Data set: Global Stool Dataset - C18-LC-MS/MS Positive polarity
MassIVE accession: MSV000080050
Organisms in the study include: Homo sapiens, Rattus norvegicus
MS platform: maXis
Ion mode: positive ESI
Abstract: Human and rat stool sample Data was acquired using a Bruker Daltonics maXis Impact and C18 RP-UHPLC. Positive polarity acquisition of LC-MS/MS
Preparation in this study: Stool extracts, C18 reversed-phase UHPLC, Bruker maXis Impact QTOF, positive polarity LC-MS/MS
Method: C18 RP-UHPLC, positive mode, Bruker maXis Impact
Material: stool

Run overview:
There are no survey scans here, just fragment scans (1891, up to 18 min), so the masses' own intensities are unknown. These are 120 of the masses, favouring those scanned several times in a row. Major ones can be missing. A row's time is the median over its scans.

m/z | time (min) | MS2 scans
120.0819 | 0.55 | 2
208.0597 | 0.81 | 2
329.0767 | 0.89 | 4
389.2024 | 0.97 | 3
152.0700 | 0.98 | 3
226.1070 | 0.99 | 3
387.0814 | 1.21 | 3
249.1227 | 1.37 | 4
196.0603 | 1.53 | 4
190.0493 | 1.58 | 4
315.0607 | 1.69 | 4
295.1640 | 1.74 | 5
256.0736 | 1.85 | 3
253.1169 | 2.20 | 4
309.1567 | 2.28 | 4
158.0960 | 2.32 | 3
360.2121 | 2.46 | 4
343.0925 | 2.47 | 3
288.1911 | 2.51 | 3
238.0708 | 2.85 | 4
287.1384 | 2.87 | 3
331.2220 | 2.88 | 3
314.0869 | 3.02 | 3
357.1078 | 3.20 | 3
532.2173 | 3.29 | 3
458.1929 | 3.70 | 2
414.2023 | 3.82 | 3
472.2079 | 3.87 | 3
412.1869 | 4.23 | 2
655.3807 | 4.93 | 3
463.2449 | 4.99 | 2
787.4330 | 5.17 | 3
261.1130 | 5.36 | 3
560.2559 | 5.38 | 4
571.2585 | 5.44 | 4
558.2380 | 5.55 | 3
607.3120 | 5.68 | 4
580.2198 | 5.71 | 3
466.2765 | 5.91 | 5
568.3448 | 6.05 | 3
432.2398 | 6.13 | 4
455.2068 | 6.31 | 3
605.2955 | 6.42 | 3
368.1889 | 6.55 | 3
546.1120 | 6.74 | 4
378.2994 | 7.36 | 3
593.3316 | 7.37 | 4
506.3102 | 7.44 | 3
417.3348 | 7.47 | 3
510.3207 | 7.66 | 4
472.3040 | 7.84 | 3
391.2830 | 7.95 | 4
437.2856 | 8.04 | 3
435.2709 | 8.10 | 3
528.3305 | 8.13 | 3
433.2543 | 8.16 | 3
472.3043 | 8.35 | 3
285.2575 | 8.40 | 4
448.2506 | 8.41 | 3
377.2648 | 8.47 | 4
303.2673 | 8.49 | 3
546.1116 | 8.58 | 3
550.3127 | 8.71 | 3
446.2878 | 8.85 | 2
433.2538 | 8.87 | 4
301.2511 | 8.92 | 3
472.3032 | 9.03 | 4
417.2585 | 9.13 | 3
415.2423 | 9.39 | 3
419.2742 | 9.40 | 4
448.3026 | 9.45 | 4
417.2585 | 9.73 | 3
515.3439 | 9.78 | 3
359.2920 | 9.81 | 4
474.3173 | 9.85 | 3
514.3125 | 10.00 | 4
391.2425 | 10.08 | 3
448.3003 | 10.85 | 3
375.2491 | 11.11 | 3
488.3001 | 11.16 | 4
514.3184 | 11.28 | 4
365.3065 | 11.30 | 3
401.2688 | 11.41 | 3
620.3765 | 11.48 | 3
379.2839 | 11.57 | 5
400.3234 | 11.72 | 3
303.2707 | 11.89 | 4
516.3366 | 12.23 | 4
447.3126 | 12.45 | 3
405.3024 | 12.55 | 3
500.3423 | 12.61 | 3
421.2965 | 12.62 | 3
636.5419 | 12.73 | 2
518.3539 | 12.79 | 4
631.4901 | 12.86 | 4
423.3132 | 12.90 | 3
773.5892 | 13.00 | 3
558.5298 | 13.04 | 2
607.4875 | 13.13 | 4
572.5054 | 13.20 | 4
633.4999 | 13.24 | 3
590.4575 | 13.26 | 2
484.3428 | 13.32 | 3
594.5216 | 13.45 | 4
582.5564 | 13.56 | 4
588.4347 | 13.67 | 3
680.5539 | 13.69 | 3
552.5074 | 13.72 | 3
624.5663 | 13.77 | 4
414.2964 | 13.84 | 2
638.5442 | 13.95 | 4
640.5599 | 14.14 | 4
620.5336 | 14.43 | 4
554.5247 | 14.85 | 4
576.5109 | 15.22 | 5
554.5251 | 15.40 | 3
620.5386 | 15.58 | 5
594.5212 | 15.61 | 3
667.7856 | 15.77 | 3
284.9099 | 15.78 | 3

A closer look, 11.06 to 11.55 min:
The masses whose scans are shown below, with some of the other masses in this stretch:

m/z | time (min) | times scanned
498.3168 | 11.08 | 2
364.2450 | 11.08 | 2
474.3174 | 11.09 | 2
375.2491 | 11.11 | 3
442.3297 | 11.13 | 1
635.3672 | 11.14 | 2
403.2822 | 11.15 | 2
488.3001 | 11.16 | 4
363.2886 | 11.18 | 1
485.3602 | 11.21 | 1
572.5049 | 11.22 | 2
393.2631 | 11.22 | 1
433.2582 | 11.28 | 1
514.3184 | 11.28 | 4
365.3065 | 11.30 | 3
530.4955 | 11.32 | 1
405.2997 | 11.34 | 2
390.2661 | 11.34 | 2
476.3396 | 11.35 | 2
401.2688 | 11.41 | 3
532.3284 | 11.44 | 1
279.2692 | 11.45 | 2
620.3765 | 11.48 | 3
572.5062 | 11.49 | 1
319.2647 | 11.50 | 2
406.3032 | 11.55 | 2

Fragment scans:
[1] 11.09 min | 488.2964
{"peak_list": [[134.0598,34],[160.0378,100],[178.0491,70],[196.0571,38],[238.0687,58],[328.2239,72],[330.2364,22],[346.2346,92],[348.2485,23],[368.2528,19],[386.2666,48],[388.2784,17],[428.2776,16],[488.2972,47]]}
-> Tentative composition C28H42NO6+.
Peak formulas, by exact mass:
- 488.2972: C28H42NO6+ (precursor)
- 428.2776: C26H38NO4+
- 386.2666: C24H36NO3+
- 368.2528: C21H36O5+•
- 346.2346: C21H32NO3+
- 328.2239: C21H30NO2+
- 238.0687: C11H12NO5+
- 178.0491: C9H8NO3+
- 160.0378: C9H6NO2+
- 134.0598: C8H8NO+

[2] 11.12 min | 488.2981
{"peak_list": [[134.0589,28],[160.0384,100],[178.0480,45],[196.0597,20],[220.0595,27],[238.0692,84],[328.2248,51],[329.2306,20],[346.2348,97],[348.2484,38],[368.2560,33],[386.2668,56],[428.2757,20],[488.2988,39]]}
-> Tentative composition C28H42NO6+.
Peak formulas, by exact mass:
- 488.2988: C28H42NO6+ (precursor)
- 428.2757: C26H38NO4+
- 386.2668: C24H36NO3+
- 368.2560: C24H34NO2+
- 346.2348: C21H32NO3+
- 328.2248: C21H30NO2+
- 238.0692: C11H12NO5+
- 220.0595: C11H10NO4+
- 196.0597: C9H10NO4+
- 178.0480: C9H8NO3+
- 160.0384: C9H6NO2+
- 134.0589: C8H8NO+

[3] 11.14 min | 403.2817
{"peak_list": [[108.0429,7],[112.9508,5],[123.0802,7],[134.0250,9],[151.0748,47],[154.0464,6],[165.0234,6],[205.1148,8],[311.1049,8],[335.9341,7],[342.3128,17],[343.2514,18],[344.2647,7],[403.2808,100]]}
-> Tentative composition C25H39O4+. This scan alone may not settle the call.

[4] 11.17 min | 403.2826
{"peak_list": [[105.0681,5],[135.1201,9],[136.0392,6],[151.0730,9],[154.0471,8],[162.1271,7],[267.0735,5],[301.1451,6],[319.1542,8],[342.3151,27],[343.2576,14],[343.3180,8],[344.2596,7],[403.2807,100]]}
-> Tentative composition C25H39O4+. This scan alone may not settle the call.

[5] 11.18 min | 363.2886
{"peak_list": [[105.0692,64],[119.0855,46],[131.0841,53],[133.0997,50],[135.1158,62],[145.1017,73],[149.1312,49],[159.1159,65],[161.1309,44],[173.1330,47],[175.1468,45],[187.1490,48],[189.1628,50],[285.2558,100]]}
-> The ion is C23H39O3+.
Peak formulas, by exact mass:
- 285.2558: C21H33+
- 189.1628: C14H21+
- 175.1468: C13H19+
- 161.1309: C12H17+
- 159.1159: C12H15+
- 149.1312: C11H17+
- 135.1158: C10H15+
- 133.0997: C10H13+
- 131.0841: C10H11+
- 119.0855: C9H11+
- 105.0692: C8H9+

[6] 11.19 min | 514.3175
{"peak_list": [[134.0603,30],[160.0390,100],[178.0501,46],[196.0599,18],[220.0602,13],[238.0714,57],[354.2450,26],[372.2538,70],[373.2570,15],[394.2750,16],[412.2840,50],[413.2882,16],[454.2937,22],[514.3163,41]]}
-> Neutral losses: C2H4O2 to 454.2937. Tentative formulas, best first: C27H48NO6S+, score 0.71. The first would be C27H47NO6S as [M+H]+. Under C27H48NO6S+: fragments: 454.2937 C25H44NO4S+, 372.2538 C20H38NO3S+, 354.2450 C20H36NO2S+, 238.0714 C11H12NO5+, 220.0602 C11H10NO4+, 196.0599 C9H10NO4+, 178.0501 C9H8NO3+, 160.0390 C9H6NO2+, 134.0603 C8H8NO+. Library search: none.

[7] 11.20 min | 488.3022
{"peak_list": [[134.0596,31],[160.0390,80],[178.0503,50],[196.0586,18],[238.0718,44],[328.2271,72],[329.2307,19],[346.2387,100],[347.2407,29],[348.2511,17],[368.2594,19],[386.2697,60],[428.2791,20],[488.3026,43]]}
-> Tentative composition C28H42NO6+.
Peak formulas, by exact mass:
- 488.3026: C28H42NO6+ (precursor)
- 428.2791: C26H38NO4+
- 386.2697: C24H36NO3+
- 348.2511: C21H34NO3+
- 328.2271: C21H30NO2+
- 196.0586: C9H10NO4+
- 160.0390: C9H6NO2+
- 134.0596: C8H8NO+

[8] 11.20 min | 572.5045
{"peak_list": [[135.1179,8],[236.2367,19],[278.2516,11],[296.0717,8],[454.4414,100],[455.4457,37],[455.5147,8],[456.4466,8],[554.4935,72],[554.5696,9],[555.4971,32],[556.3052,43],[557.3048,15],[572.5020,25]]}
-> Neutral losses: H2O to 554.4935. No confident formula. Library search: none.

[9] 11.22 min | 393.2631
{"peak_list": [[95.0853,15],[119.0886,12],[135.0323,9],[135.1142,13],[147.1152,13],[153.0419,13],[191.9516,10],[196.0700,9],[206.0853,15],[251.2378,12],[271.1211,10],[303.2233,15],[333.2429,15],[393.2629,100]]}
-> Tentative composition C23H37O5+.

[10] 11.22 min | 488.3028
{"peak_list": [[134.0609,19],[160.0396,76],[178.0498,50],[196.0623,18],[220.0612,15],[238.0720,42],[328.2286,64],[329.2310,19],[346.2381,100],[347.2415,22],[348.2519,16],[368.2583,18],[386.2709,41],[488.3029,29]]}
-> Tentative composition C28H42NO6+.
Peak formulas, by exact mass:
- 488.3029: C28H42NO6+ (precursor)
- 368.2583: C24H34NO2+
- 348.2519: C21H34NO3+
- 346.2381: C21H32NO3+
- 178.0498: C9H8NO3+
- 160.0396: C9H6NO2+

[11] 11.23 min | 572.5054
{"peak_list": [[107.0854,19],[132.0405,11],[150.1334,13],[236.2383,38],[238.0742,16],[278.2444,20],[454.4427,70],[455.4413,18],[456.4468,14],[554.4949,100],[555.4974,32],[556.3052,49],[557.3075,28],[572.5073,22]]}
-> Neutral losses: H2O to 554.4949. By mass alone: 107.0854 C8H11+. No confident formula. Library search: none.

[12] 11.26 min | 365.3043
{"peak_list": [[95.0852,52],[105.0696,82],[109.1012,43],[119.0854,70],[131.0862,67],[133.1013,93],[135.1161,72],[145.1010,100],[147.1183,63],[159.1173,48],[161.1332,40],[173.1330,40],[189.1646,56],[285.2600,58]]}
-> The ion is C23H41O3+. This scan alone may not settle the call.

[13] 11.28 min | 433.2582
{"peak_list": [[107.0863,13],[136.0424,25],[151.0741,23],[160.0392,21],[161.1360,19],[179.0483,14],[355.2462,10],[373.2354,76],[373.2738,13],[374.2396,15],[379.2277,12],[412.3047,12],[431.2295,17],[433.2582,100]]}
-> Tentative composition C25H37O6+.

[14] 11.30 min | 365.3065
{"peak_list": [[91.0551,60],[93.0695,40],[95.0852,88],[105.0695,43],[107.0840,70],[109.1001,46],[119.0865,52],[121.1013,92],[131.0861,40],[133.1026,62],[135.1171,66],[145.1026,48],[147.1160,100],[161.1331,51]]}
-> The ion is C23H41O3+. This scan alone may not settle the call.
Peak formulas, by exact mass:
- 147.1160: C11H15+
- 135.1171: C10H15+
- 121.1013: C9H13+
- 109.1001: C8H13+
- 107.0840: C8H11+
- 105.0695: C8H9+
- 95.0852: C7H11+
- 93.0695: C7H9+

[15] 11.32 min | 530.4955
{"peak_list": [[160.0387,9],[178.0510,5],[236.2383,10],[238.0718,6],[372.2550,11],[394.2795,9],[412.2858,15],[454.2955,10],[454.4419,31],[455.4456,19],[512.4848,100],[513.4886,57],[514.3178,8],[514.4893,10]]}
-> Tentative composition C32H68NO2S+.
Peak formulas, by exact mass:
- 512.4848: C32H66NOS+
- 454.4419: C29H60NS+

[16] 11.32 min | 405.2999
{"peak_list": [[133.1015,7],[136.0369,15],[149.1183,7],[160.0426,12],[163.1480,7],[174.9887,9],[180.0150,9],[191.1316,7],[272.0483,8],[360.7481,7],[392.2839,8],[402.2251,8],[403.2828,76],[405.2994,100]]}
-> By mass alone: 163.1480 C12H19+, 133.1015 C10H13+. No confident formula. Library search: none.

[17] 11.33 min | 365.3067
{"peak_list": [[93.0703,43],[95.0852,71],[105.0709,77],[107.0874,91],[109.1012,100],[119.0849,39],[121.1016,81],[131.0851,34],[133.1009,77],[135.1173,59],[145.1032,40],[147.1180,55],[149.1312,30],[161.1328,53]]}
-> The ion is C23H41O3+.
Peak formulas, by exact mass:
- 161.1328: C12H17+
- 149.1312: C11H17+
- 135.1173: C10H15+
- 133.1009: C10H13+
- 131.0851: C10H11+
- 121.1016: C9H13+
- 119.0849: C9H11+
- 109.1012: C8H13+
- 95.0852: C7H11+
- 93.0703: C7H9+

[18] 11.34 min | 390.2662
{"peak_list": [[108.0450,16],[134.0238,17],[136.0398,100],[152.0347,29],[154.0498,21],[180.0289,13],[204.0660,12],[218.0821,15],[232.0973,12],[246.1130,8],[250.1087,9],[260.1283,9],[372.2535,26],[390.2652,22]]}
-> Neutral losses: H2O to 372.2535. By mass alone: 154.0498 C7H8NO3+, 108.0450 C6H6NO+. No confident formula. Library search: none.

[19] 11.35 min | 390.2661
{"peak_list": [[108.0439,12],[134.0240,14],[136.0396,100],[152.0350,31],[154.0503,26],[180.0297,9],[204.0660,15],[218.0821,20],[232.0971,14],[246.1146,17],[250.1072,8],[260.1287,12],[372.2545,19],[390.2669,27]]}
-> Likely formula C23H35NO4 ([M+H]+, ion C23H36NO4+). Class: Benzene and substituted derivatives.
Peak formulas, by exact mass:
- 260.1287: C15H18NO3+
- 250.1072: C13H16NO4+
- 232.0971: C13H14NO3+
- 136.0396: C7H6NO2+
- 134.0240: C7H4NO2+
- 108.0439: C6H6NO+

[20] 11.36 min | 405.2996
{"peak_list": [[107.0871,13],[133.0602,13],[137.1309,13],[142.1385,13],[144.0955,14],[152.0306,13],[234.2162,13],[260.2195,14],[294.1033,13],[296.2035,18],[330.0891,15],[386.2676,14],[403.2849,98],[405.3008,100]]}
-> No confident formula. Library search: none.

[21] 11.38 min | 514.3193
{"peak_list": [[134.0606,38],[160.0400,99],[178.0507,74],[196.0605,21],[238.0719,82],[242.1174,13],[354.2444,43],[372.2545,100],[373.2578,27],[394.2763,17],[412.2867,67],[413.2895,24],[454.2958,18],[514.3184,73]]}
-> Neutral losses: C2H4O2 to 454.2958. No confident formula. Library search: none.

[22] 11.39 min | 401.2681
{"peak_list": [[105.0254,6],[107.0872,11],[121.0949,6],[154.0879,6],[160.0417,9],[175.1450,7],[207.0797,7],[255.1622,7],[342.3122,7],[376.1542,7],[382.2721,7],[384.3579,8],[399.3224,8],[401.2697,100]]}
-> Tentative composition C25H37O4+.

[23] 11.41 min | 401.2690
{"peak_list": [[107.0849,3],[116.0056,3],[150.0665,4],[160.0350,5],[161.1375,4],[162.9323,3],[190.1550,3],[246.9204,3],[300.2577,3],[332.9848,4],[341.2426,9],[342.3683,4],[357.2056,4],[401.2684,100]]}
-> Tentative composition C25H37O4+. This scan alone may not settle the call.

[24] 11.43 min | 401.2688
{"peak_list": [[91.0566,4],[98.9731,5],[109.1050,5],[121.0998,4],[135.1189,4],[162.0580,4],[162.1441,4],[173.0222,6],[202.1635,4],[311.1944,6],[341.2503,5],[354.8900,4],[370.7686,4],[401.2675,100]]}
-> Tentative composition C25H37O4+. This scan alone may not settle the call.

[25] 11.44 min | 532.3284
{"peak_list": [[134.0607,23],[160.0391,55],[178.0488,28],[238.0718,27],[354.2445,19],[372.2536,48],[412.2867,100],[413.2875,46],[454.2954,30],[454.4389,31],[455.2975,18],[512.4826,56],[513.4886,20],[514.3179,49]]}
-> Neutral losses: H2O to 514.3179. No confident formula. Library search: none.

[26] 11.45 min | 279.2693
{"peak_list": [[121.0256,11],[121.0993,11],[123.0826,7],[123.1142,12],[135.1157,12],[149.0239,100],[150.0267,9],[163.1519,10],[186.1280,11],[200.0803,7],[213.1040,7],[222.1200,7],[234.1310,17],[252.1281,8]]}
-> No confident formula. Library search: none.

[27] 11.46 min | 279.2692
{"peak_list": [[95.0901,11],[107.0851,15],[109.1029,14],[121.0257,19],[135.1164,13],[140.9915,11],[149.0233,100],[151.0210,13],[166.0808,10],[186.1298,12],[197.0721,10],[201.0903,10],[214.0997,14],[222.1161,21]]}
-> By mass alone: 135.1164 C10H15+, 107.0851 C8H11+. No confident formula. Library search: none.

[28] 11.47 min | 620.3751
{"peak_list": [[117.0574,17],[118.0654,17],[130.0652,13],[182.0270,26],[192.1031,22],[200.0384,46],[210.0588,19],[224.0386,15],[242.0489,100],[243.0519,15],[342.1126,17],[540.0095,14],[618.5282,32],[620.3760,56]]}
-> By mass alone: 130.0652 C9H8N+, 118.0654 C8H8N+. No confident formula. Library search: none.

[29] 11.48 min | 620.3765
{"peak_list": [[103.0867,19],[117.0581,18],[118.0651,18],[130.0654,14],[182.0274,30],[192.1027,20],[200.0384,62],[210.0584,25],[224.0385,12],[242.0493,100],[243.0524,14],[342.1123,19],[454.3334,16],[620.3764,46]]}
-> By mass alone: 130.0654 C9H8N+, 118.0651 C8H8N+, 103.0867 C4H11N2O+. No confident formula. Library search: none.

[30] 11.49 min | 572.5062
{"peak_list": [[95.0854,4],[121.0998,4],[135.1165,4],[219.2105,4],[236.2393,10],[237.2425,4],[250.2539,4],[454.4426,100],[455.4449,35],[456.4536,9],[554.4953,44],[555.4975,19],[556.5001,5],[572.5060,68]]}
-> Neutral losses: H2O to 554.4953. Tentative formulas, best first: C34H70NO3S+, score 0.25. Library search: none.

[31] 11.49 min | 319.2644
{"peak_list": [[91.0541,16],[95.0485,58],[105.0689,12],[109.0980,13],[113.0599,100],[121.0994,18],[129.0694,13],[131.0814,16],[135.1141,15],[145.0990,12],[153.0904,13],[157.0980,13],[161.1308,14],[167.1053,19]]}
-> Tentative composition C21H35O2+. This scan alone may not settle the call.
Candidates for C21H34O2 [M+H]+, with the chance of each:
- 3alpha-hydroxy-5alpha-pregnan-20-one, CC(=O)C1CCC2C3CCC4CC(O)CCC4(C)C3CCC12C (16%)
- CC1CC2CC(=O)CCC2(C)C2CCC3(C)C(CCC3(C)O)C12 (3%)
- 5alpha-pregnan-20beta-ol-3-one, CC(O)C1CCC2C3CCC4CC(=O)CCC4(C)C3CCC12C (3%)
- something else (78%)
Peak formulas, by exact mass:
- 167.1053: C10H15O2+
- 161.1308: C12H17+
- 153.0904: C9H13O2+
- 129.0694: C10H9+
- 113.0599: C6H9O2+
- 105.0689: C8H9+
- 95.0485: C6H7O+
- 91.0541: C7H7+

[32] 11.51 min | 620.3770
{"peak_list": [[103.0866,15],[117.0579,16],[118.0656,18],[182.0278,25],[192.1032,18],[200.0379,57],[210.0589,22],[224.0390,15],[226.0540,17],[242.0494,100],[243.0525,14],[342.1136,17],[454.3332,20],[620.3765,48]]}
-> By mass alone: 118.0656 C8H8N+, 103.0866 C4H11N2O+. No confident formula. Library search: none.

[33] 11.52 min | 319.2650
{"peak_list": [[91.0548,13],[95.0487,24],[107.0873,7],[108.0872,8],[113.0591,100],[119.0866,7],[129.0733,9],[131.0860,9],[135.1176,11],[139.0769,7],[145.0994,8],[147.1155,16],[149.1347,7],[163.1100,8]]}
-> By mass alone: 91.0548 C7H7+. No confident formula. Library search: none.

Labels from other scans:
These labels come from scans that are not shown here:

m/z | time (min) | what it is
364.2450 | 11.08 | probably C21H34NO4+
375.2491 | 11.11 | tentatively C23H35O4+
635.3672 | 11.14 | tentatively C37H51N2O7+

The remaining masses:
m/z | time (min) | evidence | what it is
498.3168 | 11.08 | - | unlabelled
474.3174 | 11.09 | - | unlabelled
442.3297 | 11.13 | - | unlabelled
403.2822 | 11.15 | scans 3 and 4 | tentatively C25H39O4+
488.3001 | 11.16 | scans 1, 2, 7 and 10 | tentatively C28H42NO6+
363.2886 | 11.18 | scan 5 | C23H39O3+
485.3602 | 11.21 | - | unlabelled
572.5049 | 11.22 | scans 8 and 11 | unlabelled
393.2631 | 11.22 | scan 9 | tentatively C23H37O5+
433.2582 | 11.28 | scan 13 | tentatively C25H37O6+
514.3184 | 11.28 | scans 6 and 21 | unlabelled
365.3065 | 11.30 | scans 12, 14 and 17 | probably C23H41O3+
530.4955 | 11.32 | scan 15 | tentatively C32H68NO2S+
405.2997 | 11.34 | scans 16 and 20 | unlabelled
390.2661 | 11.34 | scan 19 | probably C23H35NO4 [M+H]+
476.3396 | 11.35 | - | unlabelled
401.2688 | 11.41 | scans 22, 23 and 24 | tentatively C25H37O4+
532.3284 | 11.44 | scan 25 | unlabelled
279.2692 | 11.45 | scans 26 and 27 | unlabelled
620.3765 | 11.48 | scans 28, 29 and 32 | unlabelled
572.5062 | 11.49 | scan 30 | unlabelled
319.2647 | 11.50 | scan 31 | tentatively C21H35O2+
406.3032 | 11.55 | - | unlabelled